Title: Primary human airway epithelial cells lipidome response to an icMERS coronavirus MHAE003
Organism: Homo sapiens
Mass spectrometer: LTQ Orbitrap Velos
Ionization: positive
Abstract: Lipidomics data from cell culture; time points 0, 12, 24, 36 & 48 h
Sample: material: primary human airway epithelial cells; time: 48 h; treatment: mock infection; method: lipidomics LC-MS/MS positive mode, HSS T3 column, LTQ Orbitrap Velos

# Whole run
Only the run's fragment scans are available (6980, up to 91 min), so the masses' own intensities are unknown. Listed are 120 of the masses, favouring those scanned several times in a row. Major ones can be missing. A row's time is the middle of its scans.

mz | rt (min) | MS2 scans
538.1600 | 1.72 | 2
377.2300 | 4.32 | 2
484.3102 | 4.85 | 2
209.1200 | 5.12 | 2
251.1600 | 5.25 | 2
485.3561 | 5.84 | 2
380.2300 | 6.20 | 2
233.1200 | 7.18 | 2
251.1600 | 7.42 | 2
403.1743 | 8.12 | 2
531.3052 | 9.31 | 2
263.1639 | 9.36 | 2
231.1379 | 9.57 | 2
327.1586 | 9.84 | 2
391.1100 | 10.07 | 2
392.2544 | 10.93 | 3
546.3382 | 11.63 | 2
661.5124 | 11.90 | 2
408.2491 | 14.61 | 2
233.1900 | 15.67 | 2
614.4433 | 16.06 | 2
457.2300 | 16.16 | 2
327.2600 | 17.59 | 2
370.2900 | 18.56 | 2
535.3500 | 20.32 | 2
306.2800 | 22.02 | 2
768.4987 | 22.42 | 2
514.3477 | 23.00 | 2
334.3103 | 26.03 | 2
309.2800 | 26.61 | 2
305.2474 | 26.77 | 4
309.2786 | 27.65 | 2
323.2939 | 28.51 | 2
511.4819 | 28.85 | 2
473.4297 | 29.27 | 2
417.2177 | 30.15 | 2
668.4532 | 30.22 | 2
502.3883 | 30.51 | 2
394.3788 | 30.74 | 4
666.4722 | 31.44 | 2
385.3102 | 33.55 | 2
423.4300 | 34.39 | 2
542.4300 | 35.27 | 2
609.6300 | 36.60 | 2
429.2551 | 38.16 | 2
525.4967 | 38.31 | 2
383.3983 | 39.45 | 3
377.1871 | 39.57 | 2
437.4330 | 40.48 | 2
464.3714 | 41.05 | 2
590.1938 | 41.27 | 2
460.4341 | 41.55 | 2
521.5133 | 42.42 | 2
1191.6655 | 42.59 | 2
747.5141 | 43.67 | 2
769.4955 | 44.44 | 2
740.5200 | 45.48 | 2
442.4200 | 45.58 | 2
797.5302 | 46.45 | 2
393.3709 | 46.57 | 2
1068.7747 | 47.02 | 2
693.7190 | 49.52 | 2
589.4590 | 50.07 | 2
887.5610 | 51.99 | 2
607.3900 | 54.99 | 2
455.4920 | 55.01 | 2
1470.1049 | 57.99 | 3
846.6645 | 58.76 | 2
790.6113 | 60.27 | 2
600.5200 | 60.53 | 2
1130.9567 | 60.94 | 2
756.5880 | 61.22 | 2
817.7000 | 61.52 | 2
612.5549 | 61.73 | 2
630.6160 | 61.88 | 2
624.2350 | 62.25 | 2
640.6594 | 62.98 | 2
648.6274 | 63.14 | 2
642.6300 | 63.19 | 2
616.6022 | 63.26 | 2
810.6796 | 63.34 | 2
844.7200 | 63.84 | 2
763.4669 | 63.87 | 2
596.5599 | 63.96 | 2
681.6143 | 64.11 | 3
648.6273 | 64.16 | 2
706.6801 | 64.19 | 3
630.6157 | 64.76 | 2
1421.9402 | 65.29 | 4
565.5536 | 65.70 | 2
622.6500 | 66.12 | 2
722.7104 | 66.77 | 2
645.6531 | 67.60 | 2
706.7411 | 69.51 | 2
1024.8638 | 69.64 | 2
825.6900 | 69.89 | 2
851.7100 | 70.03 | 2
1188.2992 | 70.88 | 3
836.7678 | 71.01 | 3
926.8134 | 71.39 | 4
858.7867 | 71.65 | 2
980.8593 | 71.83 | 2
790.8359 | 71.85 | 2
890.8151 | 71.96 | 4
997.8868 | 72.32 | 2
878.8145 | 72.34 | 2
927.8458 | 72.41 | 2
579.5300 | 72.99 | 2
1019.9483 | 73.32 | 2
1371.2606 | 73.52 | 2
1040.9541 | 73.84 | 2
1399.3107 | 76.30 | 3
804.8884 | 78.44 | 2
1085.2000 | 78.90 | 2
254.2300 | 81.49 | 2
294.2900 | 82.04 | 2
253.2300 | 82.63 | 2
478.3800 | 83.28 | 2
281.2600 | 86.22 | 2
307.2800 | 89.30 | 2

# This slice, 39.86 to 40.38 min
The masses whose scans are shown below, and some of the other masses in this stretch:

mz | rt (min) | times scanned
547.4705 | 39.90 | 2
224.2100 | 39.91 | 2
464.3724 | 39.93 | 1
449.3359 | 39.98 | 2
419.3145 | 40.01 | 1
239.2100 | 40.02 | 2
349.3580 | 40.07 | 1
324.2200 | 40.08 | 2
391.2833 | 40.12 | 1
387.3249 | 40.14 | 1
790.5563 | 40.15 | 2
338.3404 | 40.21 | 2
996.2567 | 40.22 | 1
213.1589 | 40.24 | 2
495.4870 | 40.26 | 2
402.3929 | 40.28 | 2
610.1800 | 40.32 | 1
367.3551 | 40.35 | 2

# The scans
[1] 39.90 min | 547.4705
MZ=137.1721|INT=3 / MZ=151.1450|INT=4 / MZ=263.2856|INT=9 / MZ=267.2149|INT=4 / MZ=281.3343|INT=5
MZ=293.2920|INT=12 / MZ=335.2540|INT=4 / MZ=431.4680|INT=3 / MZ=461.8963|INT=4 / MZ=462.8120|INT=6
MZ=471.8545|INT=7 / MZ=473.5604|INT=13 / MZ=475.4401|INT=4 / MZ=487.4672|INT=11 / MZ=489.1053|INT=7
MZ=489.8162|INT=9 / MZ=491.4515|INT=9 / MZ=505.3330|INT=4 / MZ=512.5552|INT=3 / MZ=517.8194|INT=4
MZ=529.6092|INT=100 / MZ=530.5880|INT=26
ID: The ion is C35H63O4+. This scan alone may not settle the call.

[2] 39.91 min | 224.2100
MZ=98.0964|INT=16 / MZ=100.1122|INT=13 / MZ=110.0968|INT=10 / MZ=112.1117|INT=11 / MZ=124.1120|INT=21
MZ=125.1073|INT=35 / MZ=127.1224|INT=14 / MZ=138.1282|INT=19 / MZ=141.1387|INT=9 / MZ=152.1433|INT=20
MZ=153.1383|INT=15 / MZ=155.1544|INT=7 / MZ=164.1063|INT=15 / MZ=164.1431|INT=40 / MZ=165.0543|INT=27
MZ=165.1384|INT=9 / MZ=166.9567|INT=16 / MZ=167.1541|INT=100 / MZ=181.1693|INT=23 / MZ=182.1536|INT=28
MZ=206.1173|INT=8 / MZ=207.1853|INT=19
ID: Best ion formula, uncertain: C13H26N3+. This scan alone may not settle the call.
Fragment ions: 207.1853 C13H23N2+; 181.1693 C11H21N2+; 167.1541 C10H19N2+; 165.1384 C10H17N2+; 164.1431 C11H18N+; 155.1544 C9H19N2+; 153.1383 C9H17N2+; 152.1433 C10H18N+; 141.1387 C8H17N2+; 138.1282 C9H16N+; 127.1224 C7H15N2+; 125.1073 C7H13N2+; 124.1120 C8H14N+; 112.1117 C7H14N+; 110.0968 C7H12N+; 100.1122 C6H14N+; 98.0964 C6H12N+

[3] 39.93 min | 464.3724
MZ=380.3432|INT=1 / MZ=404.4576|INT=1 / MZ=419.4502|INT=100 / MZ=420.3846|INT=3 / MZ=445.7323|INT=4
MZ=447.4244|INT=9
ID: Best ion formula, uncertain: C28H50NO4+. Much of the strong signal is not assigned to this ion.

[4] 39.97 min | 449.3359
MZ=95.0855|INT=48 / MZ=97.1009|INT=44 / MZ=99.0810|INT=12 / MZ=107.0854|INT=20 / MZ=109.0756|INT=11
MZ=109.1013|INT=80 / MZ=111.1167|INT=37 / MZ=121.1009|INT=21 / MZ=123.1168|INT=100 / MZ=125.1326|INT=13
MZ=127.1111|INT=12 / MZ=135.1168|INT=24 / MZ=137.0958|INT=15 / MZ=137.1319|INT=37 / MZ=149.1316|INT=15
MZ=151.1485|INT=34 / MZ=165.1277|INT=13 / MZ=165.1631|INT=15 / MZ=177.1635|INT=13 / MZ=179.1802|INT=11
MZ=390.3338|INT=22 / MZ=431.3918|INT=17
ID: Tentative formulas, best first: C26H45N2O4+, score 0.57. If right, neutral C26H44N2O4, [M+H]+. Under C26H45N2O4+: fragments: 390.3338 C25H44NO2+, 179.1802 C13H23+, 177.1635 C13H21+, 165.1631 C12H21+, 165.1277 C11H17O+, 151.1485 C11H19+, 149.1316 C11H17+, 137.1319 C10H17+, 137.0958 C9H13O+, 135.1168 C10H15+, 127.1111 C8H15O+, 125.1326 C9H17+, 123.1168 C9H15+, 121.1009 C9H13+, 111.1167 C8H15+, 109.1013 C8H13+, 109.0756 C6H9N2+, 107.0854 C8H11+, 99.0810 C6H11O+, 97.1009 C7H13+, 95.0855 C7H11+. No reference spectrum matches.

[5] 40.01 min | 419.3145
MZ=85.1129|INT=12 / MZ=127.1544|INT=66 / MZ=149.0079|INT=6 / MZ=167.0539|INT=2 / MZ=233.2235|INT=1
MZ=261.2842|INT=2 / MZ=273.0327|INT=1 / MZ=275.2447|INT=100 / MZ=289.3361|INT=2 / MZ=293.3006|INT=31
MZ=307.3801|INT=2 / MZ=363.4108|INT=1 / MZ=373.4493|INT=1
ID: Best ion formula, uncertain: C26H43O4+. This scan alone may not settle the call. Much of the strong signal is not assigned to this ion.

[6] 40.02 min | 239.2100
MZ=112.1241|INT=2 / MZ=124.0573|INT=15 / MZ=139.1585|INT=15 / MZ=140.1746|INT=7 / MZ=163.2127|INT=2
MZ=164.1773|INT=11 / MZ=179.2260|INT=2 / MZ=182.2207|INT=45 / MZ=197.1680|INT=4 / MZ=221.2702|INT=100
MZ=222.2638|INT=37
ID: The ion is C14H27N2O+. This scan alone may not settle the call. Much of the strong signal is not assigned to this ion.

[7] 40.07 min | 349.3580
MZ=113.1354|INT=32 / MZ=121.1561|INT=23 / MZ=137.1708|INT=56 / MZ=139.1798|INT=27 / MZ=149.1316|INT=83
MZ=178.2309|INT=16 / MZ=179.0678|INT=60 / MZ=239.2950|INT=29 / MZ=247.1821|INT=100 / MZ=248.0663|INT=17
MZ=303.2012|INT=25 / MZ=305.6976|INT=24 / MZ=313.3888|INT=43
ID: Best ion formula, uncertain: C23H45N2+. This scan alone may not settle the call. Much of the strong signal is not assigned to this ion.

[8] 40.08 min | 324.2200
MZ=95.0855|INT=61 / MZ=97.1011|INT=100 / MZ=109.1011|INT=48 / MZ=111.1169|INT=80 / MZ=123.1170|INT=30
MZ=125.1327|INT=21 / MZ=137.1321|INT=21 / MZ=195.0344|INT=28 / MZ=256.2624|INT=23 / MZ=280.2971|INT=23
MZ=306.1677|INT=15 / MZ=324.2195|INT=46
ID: Small ions: 137.1321 C10H17+, 125.1327 C9H17+, 123.1170 C9H15+, 111.1169 C8H15+, 109.1011 C8H13+, 97.1011 C7H13+, 95.0855 C7H11+. Tentative formulas, best first: C15H34NO4S+, score 0.19. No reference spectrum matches.

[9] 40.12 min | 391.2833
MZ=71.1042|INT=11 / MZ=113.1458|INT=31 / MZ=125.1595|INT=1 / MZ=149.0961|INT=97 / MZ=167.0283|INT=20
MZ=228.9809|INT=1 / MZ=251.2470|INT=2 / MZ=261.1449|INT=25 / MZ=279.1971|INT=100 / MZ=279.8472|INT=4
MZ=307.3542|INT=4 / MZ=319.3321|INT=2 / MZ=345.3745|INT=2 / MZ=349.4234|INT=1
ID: The ion is C24H39O4+.
Fragment ions: 279.1971 C17H27O3+; 149.0961 C10H13O+
Candidates for C24H38O4 [M+H]+, with the chance of each: Bis(2-ethylhexyl) terephthalate, CCCCC(CC)COC(=O)c1ccc(C(=O)OCC(CC)CCCC)cc1 (15%); Dioctyl Phthalate, CCCCCCCCOC(=O)c1ccccc1C(=O)OCCCCCCCC (5%); not listed (80%)

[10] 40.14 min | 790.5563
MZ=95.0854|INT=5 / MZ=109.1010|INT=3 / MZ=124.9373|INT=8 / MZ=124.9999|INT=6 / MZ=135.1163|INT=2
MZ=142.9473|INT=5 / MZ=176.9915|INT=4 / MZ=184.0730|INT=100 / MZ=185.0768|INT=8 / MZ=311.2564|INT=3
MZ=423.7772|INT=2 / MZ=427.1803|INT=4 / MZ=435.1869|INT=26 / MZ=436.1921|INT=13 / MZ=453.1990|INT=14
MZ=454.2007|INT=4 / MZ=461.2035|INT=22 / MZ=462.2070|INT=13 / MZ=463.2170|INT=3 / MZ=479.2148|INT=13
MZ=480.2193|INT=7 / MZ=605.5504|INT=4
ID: Likely formula C42H80NO10P ([M+H]+, ion C42H81NO10P+).

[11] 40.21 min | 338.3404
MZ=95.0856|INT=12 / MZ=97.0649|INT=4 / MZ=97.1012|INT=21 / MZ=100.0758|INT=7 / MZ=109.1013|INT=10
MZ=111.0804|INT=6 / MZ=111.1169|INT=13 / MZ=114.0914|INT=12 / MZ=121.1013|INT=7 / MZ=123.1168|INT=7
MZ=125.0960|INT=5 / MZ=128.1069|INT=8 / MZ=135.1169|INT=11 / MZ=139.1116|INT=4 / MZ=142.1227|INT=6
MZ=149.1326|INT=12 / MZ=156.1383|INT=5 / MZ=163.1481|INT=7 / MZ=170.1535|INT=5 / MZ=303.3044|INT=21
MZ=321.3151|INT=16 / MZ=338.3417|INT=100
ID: Tentatively the lipid FA 22:1 amide (C22H43NO, [M+H]+).
Fragment ions: 338.3417 C22H44NO+ precursor; 321.3151 C22H41O+; 303.3044 C22H39+; 170.1535 C10H20NO+; 163.1481 C12H19+; 156.1383 C9H18NO+; 149.1326 C11H17+; 142.1227 C8H16NO+; 139.1116 C9H15O+; 135.1169 C10H15+; 128.1069 C7H14NO+; 125.0960 C8H13O+; 123.1168 C9H15+; 121.1013 C9H13+; 114.0914 C6H12NO+; 111.1169 C8H15+; 111.0804 C7H11O+; 109.1013 C8H13+; 100.0758 C5H10NO+; 97.1012 C7H13+; 97.0649 C6H9O+; 95.0856 C7H11+

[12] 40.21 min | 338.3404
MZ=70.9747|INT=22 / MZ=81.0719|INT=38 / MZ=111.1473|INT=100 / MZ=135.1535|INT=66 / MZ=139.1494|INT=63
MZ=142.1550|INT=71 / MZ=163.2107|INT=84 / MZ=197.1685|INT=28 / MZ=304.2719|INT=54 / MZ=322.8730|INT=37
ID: Best ion formula, uncertain: C22H44NO+. This scan alone may not settle the call. Much of the strong signal is not assigned to this ion.

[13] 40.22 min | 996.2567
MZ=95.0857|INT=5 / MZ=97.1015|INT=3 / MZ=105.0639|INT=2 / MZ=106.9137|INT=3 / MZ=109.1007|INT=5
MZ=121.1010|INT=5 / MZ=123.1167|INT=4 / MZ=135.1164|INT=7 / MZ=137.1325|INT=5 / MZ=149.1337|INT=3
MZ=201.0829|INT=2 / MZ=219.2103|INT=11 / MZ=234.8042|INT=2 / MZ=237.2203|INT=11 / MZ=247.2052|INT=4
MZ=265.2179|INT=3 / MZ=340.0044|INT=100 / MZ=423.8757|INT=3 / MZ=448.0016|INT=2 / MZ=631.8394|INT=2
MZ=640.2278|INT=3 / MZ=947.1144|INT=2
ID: Small ions: 137.1325 C10H17+, 135.1164 C10H15+, 121.1010 C9H13+. Formula: undetermined. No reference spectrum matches.

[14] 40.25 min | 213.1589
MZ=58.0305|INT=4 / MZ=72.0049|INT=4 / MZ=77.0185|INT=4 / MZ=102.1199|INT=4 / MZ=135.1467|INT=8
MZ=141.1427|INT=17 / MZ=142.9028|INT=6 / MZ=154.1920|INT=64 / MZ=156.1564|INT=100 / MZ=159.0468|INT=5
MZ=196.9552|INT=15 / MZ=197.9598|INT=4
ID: The ion is C11H21N2O2+. This scan alone may not settle the call. Much of the strong signal is not assigned to this ion.

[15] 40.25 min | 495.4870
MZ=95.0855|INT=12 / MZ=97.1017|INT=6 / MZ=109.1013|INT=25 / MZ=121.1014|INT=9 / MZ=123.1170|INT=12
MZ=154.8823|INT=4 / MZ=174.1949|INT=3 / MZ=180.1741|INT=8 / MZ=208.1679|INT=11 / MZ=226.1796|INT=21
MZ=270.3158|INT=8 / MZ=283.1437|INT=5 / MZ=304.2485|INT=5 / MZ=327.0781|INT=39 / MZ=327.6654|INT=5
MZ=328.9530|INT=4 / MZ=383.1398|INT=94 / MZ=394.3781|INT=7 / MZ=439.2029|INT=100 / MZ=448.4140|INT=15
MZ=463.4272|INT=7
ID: The ion is C31H63N2O2+. This scan alone may not settle the call. Much of the strong signal is not assigned to this ion.

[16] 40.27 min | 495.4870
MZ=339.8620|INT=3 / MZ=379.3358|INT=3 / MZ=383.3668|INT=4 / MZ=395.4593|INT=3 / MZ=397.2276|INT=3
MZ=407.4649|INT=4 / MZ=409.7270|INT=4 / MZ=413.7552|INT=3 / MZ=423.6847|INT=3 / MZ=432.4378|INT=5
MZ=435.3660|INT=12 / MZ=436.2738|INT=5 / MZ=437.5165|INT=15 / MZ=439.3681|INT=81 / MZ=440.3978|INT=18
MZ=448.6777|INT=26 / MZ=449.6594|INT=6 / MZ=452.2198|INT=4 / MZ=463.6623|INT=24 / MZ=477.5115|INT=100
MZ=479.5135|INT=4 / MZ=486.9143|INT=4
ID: The ion is C31H63N2O2+. This scan alone may not settle the call. Much of the strong signal is not assigned to this ion.

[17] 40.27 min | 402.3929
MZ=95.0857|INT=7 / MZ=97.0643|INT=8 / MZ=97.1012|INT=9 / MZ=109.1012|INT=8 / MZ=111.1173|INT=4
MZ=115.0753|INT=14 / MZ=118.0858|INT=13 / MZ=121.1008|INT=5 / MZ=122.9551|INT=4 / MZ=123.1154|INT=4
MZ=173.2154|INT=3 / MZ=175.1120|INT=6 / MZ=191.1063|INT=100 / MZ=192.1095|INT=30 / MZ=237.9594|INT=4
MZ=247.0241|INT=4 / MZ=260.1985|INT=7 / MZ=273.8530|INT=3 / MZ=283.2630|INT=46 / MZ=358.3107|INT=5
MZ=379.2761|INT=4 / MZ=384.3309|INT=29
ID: Best ion formula, uncertain: C24H52NO3+. This scan alone may not settle the call.

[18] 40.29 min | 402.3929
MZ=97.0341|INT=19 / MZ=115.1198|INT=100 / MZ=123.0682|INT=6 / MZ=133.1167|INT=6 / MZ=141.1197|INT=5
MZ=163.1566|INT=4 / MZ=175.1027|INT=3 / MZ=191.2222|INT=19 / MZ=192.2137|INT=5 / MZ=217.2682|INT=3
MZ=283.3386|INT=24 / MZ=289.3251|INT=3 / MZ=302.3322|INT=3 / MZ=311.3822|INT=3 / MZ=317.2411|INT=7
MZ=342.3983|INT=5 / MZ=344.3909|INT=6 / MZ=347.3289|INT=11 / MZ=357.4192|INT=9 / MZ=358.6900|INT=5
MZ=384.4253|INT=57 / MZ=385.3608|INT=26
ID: Best ion formula, uncertain: C24H52NO3+. This scan alone may not settle the call. Much of the strong signal is not assigned to this ion.

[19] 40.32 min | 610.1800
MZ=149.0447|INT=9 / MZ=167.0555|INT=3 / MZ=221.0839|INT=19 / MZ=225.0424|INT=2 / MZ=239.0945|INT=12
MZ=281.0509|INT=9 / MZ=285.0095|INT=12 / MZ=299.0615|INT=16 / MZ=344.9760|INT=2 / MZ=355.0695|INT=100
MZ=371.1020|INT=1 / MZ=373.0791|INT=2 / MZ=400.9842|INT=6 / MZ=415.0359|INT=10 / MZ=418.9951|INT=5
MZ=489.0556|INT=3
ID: Likely siloxane background ion. This scan alone may not settle the call.

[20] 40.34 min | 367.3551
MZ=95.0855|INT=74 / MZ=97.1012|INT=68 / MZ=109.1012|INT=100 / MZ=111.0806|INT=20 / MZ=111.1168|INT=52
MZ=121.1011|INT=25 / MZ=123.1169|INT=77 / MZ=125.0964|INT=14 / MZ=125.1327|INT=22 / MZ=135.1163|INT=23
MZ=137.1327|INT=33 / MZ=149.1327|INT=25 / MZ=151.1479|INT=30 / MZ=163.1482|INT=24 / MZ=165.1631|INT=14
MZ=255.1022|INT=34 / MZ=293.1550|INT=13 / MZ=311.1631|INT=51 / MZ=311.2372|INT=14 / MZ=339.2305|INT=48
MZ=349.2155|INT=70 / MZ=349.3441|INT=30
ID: Likely formula C24H46O2 ([M+H]+, ion C24H47O2+).
Fragment ions: 349.3441 C24H45O+; 165.1631 C12H21+; 163.1482 C12H19+; 151.1479 C11H19+; 149.1327 C11H17+; 137.1327 C10H17+; 135.1163 C10H15+; 125.1327 C9H17+; 125.0964 C8H13O+; 123.1169 C9H15+; 121.1011 C9H13+; 111.1168 C8H15+; 111.0806 C7H11O+; 109.1012 C8H13+; 97.1012 C7H13+; 95.0855 C7H11+

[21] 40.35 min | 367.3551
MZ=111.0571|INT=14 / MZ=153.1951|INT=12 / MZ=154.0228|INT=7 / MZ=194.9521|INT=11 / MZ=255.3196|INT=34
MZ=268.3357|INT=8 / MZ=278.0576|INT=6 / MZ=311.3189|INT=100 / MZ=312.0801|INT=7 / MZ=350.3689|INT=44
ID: The ion is C24H47O2+. This scan alone may not settle the call. Much of the strong signal is not assigned to this ion.

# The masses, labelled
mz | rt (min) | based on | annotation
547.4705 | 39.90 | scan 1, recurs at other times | probably C35H63O4+ (perhaps background, or a peak's tail)
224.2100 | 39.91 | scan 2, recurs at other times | tentatively C13H26N3+ (perhaps background, or a peak's tail)
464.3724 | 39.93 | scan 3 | tentatively C28H50NO4+ (the spectrum may be mixed)
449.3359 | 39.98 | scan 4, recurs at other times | unknown (perhaps background, or a peak's tail)
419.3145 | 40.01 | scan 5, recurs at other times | tentatively C26H43O4+ (the spectrum may be mixed) (perhaps background, or a peak's tail)
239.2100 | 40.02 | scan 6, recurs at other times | probably C14H27N2O+ (the spectrum may be mixed) (perhaps background, or a peak's tail)
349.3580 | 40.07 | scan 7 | tentatively C23H45N2+ (the spectrum may be mixed)
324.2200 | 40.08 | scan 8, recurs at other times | unknown (perhaps background, or a peak's tail)
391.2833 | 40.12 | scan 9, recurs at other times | C24H39O4+ (perhaps background, or a peak's tail)
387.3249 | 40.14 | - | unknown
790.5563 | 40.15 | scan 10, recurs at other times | probably C42H80NO10P [M+H]+ (perhaps background, or a peak's tail)
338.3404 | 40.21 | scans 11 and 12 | tentatively FA 22:1 amide, C22H43NO [M+H]+, usually a lab contaminant
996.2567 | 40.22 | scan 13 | unknown
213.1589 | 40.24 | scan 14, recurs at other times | probably C11H21N2O2+ (the spectrum may be mixed) (perhaps background, or a peak's tail)
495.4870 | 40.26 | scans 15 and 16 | probably C31H63N2O2+ (the spectrum may be mixed)
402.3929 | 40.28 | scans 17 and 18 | tentatively C24H52NO3+
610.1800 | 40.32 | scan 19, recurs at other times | probably a siloxane background ion (perhaps background, or a peak's tail)
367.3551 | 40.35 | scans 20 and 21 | probably C24H46O2 [M+H]+